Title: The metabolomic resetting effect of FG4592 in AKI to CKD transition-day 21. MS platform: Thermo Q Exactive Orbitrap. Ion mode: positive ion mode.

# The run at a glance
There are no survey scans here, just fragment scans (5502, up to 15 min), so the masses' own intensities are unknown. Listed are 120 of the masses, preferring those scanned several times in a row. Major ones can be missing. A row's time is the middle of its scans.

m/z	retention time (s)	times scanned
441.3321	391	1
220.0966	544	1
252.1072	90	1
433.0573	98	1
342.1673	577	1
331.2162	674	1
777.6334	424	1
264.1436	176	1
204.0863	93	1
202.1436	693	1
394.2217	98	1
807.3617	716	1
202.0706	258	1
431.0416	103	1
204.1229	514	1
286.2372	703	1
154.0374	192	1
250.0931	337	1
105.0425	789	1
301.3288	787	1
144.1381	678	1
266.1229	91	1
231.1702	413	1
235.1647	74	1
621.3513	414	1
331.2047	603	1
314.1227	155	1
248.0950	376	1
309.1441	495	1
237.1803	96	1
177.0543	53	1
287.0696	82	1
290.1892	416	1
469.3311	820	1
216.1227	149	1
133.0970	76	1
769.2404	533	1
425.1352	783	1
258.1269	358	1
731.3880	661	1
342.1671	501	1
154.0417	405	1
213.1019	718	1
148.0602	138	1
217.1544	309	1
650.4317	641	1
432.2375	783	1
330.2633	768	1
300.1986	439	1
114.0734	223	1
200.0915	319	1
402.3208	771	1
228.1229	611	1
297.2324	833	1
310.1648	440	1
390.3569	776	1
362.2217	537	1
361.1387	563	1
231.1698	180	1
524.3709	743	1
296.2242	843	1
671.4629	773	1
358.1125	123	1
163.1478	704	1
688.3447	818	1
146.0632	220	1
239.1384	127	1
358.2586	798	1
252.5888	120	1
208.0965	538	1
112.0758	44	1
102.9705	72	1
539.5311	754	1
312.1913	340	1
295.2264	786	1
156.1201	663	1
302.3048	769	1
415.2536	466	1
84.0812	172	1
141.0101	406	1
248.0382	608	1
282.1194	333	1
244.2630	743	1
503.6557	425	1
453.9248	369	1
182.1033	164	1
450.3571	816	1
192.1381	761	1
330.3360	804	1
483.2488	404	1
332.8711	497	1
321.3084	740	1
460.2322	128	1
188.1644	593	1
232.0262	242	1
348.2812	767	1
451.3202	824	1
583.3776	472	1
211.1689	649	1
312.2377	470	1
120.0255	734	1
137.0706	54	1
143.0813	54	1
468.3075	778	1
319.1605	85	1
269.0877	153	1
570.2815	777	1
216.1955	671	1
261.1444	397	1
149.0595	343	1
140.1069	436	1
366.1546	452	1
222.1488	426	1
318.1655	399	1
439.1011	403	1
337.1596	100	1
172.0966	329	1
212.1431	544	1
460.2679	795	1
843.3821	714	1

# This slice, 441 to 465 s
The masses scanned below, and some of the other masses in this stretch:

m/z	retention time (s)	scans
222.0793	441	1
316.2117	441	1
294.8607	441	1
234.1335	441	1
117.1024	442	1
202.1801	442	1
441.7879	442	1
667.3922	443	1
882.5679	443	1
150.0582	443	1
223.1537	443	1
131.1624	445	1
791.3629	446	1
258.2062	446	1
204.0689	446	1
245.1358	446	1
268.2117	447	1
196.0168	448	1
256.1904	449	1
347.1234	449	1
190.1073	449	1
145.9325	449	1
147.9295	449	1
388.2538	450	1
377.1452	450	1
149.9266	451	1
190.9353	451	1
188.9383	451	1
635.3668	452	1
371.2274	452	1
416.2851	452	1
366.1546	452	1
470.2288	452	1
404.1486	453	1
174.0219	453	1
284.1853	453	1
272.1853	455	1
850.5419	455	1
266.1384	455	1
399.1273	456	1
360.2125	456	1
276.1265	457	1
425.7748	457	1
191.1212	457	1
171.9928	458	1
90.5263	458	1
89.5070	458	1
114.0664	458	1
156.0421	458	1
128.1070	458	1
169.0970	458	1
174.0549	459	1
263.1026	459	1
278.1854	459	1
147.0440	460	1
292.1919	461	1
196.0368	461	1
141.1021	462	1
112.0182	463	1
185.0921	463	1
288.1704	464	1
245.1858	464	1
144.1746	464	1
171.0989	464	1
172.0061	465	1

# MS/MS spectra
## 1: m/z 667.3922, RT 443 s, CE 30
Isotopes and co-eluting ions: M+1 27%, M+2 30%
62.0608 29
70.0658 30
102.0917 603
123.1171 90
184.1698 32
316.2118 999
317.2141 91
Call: Low-mass fragments fit 123.1171 C9H15+, 102.0917 C5H12NO+. No confident formula. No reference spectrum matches.

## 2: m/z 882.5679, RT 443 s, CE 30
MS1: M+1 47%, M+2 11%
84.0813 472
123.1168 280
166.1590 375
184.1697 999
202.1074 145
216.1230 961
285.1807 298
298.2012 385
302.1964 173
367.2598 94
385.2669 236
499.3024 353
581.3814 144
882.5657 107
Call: Low-mass fragments fit 166.1590 C11H20N+, 123.1168 C9H15+, 84.0813 C5H10N+. Commonly read as 84.0813 (lysine or pipecolate immonium), though other structures fit. No confident formula. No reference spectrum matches.

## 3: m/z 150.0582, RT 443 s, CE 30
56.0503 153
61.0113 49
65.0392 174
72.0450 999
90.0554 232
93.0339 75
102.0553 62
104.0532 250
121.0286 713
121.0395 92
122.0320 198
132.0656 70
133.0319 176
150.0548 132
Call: Low-mass fragments fit 102.0553 C4H8NO2+, 90.0554 C3H8NO2+, 72.0450 C3H6NO+. No confident formula. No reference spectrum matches. The spectrum may be mixed.

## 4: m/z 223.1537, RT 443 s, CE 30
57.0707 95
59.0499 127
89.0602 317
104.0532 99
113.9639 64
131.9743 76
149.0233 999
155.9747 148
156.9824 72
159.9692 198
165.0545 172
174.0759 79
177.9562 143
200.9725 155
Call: C10H23O5+; most likely C10H22O5 as [M+H]+. No structure assigned. Much of the strong signal is not assigned to this ion. The spectrum may be mixed.

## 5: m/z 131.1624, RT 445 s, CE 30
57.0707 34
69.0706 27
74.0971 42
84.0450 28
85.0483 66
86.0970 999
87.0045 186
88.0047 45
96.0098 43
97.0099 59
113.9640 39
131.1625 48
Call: Ion formula probably C8H20N+. What was isolated is the M+1 isotope of that ion. The spectrum may be mixed.

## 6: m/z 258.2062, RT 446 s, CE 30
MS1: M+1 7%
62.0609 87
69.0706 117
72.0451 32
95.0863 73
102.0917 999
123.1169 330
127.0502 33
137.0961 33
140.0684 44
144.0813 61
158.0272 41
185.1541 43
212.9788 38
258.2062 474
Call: C14H28NO3+; most likely C14H27NO3 as [M+H]+. No structure assigned.
Ranked candidates for C14H27NO3 [M+H]+: CCC(=O)OC1CC(C)(C)N(CCO)C(C)(C)C1 (in silico): 6%; CCOC(=O)C1CC(C)(C)N(CCO)C(C)(C)C1: 6%; not listed: 88%
Peak assignments: 258.2062 C14H28NO3+ precursor; 185.1541 C11H21O2+ (C3H7NO lost); 123.1169 C9H15+ (C5H13NO3 lost); 102.0917 C5H12NO+ (C9H16O2 lost); 95.0863 C7H11+ (C7H17NO3 lost); 69.0706 C5H9+ (C9H19NO3 lost); 62.0609 C2H8NO+ (C12H20O2 lost)

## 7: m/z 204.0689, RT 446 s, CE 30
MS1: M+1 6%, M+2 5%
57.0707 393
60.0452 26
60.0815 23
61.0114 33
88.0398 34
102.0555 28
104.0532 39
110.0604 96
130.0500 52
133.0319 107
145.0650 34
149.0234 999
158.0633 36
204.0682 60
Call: Ion formula probably C8H14NO3S+. This ion alone may not settle the call. Much of the strong signal is not assigned to this ion.

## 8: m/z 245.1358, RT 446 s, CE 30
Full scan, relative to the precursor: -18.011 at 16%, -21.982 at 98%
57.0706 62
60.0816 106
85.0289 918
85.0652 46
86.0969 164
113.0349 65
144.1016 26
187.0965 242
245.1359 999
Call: Comes out with scan 4, and the two masses fit one molecule, C10H22O5, as [M+H]+ there and [M+Na]+ here. Going by this scan only: Low-mass fragments fit 86.0969 C5H12N+. Commonly read as 86.0969 (leucine or isoleucine immonium), though other structures fit. No confident formula. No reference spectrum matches.

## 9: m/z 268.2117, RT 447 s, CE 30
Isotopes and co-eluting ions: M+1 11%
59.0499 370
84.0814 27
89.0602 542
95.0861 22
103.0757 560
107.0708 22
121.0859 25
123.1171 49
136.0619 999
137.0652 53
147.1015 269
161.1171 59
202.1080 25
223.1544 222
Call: Ion formula probably C12H30NO5+. This spectrum alone may not be enough to confirm it.
Peak assignments: 223.1544 C10H23O5+ (C2H7N lost); 147.1015 C7H15O3+; 123.1171 C9H15+; 103.0757 C5H11O2+; 89.0602 C4H9O2+; 59.0499 C3H7O+

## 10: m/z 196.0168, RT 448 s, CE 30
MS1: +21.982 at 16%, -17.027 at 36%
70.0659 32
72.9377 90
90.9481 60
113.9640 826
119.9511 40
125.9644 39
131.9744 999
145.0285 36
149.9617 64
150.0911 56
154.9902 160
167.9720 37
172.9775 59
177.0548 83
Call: Reads as inorganic or metal-containing ion.

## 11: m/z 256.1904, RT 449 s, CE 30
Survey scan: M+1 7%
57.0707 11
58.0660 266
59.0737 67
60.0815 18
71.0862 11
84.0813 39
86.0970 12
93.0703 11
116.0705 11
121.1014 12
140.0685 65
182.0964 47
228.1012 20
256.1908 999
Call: Low-mass fragments fit 84.0813 C5H10N+, 60.0815 C3H10N+. No confident formula. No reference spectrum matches.

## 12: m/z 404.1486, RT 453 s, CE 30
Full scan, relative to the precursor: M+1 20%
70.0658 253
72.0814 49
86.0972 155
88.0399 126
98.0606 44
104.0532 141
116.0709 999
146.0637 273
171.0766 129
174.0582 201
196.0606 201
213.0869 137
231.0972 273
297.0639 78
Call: C16H26N3O7S+; most likely C16H25N3O7S as [M+H]+. No structure assigned. Class: Carboxylic acids and derivatives.
Ranked candidates for C16H25N3O7S [M+H]+: CSCCC(NC(C)=O)C(=O)NC(CC(=O)O)C(=O)N1CCCC1C(=O)O (in silico): 22%; not listed: 78%
Peak assignments: 231.0972 C9H15N2O5+ (C7H11NO2S lost); 213.0869 C9H13N2O4+ (C7H13NO3S lost); 196.0606 C9H10NO4+; 174.0582 C7H12NO2S+; 171.0766 C7H11N2O3+; 146.0637 C6H12NOS+; 116.0709 C5H10NO2+; 104.0532 C4H10NS+; 98.0606 C5H8NO+; 88.0399 C3H6NO2+; 86.0972 C5H12N+; 72.0814 C4H10N+; 70.0658 C4H8N+

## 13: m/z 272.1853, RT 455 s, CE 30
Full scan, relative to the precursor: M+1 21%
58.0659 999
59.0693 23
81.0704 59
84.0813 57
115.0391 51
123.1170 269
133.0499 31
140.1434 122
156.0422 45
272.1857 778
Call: C14H26NO4+; most likely C14H25NO4 as [M+H]+. No structure assigned.
Ranked candidates for C14H25NO4 [M+H]+: COC(=O)CCC(=O)OC1CC(C)(C)NC(C)(C)C1: 25%; CC1(C)CC(OC(=O)CCCC(=O)O)CC(C)(C)N1: 23%; CC(CC(=O)OC1CC(C)(C)NC(C)(C)C1)C(=O)O: 4%; not listed: 48%
Peak assignments: 272.1857 C14H26NO4+ precursor; 140.1434 C9H18N+ (C5H8O4 lost); 123.1170 C9H15+ (C5H11NO4 lost); 115.0391 C5H7O3+ (C9H19NO lost); 84.0813 C5H10N+ (C9H16O4 lost); 81.0704 C6H9+ (C8H17NO4 lost); 58.0659 C3H8N+

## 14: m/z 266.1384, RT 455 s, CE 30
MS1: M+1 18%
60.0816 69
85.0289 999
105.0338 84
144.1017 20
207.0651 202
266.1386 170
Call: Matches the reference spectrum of Benzoyl-carnitine. Formula C14H20NO4, ion [M]+, structure C[N+](C)(C)CC(CC(=O)O)OC(=O)c1ccccc1.
Peak assignments: 266.1386 C14H20NO4+ precursor; 207.0651 C11H11O4+ (piece *CC(CC(=O)O)OC(=O)c1ccccc1); 144.1017 C7H14NO2+ (C7H6O2 lost); 105.0338 C7H5O+ benzoyl; 85.0289 C4H5O2+ acylcarnitine marker; 60.0816 C3H10N+ protonated trimethylamine

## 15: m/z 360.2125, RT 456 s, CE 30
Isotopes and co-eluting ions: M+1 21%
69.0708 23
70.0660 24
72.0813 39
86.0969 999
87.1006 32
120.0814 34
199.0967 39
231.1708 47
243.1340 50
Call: C16H30N3O6+; most likely C16H29N3O6 as [M+H]+. No structure assigned.
Peak assignments: 243.1340 C11H19N2O4+ (C5H11NO2 lost); 231.1708 C11H23N2O3+ (C5H7NO3 lost); 86.0969 C5H12N+

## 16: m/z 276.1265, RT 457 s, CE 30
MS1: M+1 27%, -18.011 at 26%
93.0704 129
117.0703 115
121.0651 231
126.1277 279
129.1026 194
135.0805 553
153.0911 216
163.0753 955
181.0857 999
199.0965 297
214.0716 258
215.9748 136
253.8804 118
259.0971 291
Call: Ion formula C12H22NO4S+; adduct and structure open.
Peak assignments: 199.0965 C10H15O4+ (C2H7NS lost); 181.0857 C10H13O3+; 163.0753 C10H11O2+; 153.0911 C9H13O2+ (C3H9NO2S lost); 135.0805 C9H11O+; 121.0651 C8H9O+; 117.0703 C9H9+; 93.0704 C7H9+ (C5H13NO4S lost)

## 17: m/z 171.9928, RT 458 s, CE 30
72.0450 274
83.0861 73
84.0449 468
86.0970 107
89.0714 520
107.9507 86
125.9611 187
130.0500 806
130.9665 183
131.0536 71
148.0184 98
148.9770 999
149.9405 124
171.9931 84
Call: No confident formula. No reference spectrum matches.

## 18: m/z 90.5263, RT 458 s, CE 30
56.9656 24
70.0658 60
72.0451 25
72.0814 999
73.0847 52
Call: No confident formula. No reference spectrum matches. The spectrum may be mixed.

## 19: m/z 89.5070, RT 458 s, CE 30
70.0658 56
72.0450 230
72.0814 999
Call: No confident formula. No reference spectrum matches. The spectrum may be mixed.

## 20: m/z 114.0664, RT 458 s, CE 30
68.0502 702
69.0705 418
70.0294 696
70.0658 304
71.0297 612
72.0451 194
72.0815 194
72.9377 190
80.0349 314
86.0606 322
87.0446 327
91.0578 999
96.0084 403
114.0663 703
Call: Ion formula probably C4H8N3O+. This spectrum alone may not be enough to confirm it. The spectrum may be mixed.

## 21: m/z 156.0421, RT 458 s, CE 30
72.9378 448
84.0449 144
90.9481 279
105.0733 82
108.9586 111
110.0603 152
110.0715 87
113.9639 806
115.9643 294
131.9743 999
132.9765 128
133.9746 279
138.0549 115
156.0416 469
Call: Ion formula probably C8H7NNaO+. This ion alone may not settle the call. Much of the strong signal is not assigned to this ion. The spectrum may be mixed.

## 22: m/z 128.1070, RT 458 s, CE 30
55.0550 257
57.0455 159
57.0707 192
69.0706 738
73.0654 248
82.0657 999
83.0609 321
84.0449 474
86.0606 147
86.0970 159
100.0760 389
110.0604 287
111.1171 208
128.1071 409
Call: C7H14NO+; most likely C7H13NO as [M+H]+. No structure assigned. The spectrum may be mixed.
Peak assignments: 128.1071 C7H14NO+ precursor; 100.0760 C5H10NO+ (C2H4 lost); 86.0970 C5H12N+ (C2H2O lost); 86.0606 C4H8NO+ (C3H6 lost); 84.0449 C4H6NO+ (C3H8 lost); 82.0657 C5H8N+ (C2H6O lost); 73.0654 C4H9O+ (C3H5N lost); 69.0706 C5H9+ (C2H5NO lost); 57.0707 C4H9+ (C3H5NO lost); 55.0550 C4H7+ (C3H7NO lost)

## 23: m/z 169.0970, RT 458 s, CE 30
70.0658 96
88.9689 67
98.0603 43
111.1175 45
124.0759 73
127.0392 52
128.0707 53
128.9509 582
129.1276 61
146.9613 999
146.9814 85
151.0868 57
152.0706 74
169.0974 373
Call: Ion formula probably C8H13N2O2+. Much of the strong signal is not assigned to this ion. The spectrum may be mixed.

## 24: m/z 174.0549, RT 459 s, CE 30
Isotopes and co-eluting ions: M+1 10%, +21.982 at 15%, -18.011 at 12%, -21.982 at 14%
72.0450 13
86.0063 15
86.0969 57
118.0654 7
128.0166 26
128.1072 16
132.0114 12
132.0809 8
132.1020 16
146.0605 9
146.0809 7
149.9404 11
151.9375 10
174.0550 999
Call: Ion formula probably C10H8NO2+. This spectrum alone may not be enough to confirm it.

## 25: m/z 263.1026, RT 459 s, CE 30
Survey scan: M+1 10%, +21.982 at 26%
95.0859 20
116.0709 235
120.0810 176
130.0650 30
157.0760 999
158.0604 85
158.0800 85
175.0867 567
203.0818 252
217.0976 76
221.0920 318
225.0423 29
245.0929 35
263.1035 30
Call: C13H15N2O4+; most likely C13H14N2O4 as [M+H]+. No structure assigned.
Ranked candidates for C13H14N2O4 [M+H]+: CC(=O)N1C(C(=O)O)CC2(O)c3ccccc3NC12: 40%; 2-acetamido-3-(2-oxo-1,3-dihydroindol-3-yl)propanoic acid, CC(=O)NC(CC1C(=O)Nc2ccccc21)C(=O)O: 16%; not listed: 44%
Peak assignments: 263.1035 C13H15N2O4+ precursor; 221.0920 C11H13N2O3+ (C2H2O lost); 217.0976 C12H13N2O2+ (CH2O2 lost); 203.0818 C11H11N2O2+ (C2H4O2 lost); 175.0867 C10H11N2O+ (C3H4O3 lost); 158.0604 C10H8NO+ (C3H7NO3 lost); 157.0760 C10H9N2+ (C3H6O4 lost); 120.0810 C8H10N+ (C5H5NO4 lost); 116.0709 C5H10NO2+ (C8H5NO2 lost)

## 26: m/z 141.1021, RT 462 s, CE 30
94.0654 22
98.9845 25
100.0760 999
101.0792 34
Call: Ion formula C7H13N2O+; adduct and structure open.
Peak assignments: 100.0760 C5H10NO+ (C2H3N lost)

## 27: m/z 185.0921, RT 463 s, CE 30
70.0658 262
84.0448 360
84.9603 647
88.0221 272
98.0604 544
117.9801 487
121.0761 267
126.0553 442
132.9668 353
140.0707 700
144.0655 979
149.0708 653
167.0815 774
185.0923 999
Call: Ion formula C8H13N2O3+; adduct and structure open.
Peak assignments: 185.0923 C8H13N2O3+ precursor; 167.0815 C8H11N2O2+ (H2O lost); 149.0708 C8H9N2O+ (2 H2O lost); 144.0655 C6H10NO3+ (C2H3N lost); 140.0707 C7H10NO2+ (CH3NO lost); 126.0553 C6H8NO2+ (C2H5NO lost); 121.0761 C7H9N2+ (CH2O2 + H2O lost); 98.0604 C5H8NO+ (C3H5NO2 lost); 84.0448 C4H6NO+ (C4H7NO2 lost); 70.0658 C4H8N+ (C4H5NO3 lost)

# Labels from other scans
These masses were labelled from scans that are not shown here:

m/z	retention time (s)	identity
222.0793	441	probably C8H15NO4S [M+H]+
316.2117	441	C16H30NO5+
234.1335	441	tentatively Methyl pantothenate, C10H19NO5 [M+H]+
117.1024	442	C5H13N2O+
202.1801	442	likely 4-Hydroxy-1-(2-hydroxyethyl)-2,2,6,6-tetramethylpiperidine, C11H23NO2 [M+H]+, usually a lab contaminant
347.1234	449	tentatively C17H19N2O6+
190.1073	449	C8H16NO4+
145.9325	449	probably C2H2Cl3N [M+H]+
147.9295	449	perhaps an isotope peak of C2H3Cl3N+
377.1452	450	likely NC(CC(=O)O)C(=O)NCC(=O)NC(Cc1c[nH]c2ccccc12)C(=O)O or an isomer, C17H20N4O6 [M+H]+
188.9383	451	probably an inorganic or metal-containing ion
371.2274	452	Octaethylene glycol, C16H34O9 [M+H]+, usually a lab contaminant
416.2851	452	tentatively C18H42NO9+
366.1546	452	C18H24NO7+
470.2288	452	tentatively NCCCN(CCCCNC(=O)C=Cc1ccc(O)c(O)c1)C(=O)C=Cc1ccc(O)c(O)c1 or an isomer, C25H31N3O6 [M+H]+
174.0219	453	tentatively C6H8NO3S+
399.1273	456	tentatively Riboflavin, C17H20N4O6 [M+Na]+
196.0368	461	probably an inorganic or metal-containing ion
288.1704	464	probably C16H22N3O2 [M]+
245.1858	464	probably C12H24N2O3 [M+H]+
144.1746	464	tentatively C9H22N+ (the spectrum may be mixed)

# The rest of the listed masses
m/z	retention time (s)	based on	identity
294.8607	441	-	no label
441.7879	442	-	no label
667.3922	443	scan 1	no label
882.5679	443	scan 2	no label
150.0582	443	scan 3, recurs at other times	no label (perhaps background, or a peak's tail)
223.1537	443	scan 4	probably C10H22O5 [M+H]+ (the spectrum may be mixed)
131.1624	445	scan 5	perhaps an isotope peak of C8H20N+
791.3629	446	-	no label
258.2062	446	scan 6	probably C14H27NO3 [M+H]+
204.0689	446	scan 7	tentatively C8H14NO3S+ (the spectrum may be mixed)
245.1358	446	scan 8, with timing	probably [M+Na]+ of the molecule that gives 223.1537 (C10H22O5)
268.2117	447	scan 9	tentatively C12H30NO5+
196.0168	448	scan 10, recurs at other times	probably an inorganic or metal-containing ion (perhaps background, or a peak's tail)
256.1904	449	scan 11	no label
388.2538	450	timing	probably [M+NH4]+ of the molecule that gives 371.2274 (Octaethylene glycol), usually a lab contaminant
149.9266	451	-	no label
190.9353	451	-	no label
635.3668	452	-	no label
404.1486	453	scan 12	probably C16H25N3O7S [M+H]+
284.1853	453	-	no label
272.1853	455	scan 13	probably C14H25NO4 [M+H]+
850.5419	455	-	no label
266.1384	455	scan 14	putatively Benzoyl-carnitine, C14H20NO4 [M]+
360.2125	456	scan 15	probably C16H29N3O6 [M+H]+
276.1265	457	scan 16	C12H22NO4S+
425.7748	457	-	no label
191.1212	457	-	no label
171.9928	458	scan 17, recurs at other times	no label (perhaps background, or a peak's tail)
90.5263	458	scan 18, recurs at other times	no label (perhaps background, or a peak's tail)
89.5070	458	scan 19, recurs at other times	no label (perhaps background, or a peak's tail)
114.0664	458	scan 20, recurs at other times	tentatively C4H8N3O+ (the spectrum may be mixed) (perhaps background, or a peak's tail)
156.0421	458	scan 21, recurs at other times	tentatively C8H7NNaO+ (the spectrum may be mixed) (perhaps background, or a peak's tail)
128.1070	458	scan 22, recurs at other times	probably C7H13NO [M+H]+ (the spectrum may be mixed) (perhaps background, or a peak's tail)
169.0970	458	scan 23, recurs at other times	tentatively C8H13N2O2+ (the spectrum may be mixed) (perhaps background, or a peak's tail)
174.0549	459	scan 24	tentatively C10H8NO2+
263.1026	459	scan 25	probably C13H14N2O4 [M+H]+
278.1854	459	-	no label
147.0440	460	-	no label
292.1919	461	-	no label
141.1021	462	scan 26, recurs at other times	C7H13N2O+ (perhaps background, or a peak's tail)
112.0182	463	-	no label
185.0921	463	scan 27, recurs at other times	C8H13N2O3+ (perhaps background, or a peak's tail)
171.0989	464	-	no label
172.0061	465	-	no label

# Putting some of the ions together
- At 443 s, 2 masses probably come from one molecule, C10H22O5: 223.1537 [M+H]+ and 245.1358 [M+Na]+.
- At 452 s, 2 masses probably come from one molecule, Octaethylene glycol (C16H34O9), usually a lab contaminant: 371.2274 [M+H]+ and 388.2538 [M+NH4]+.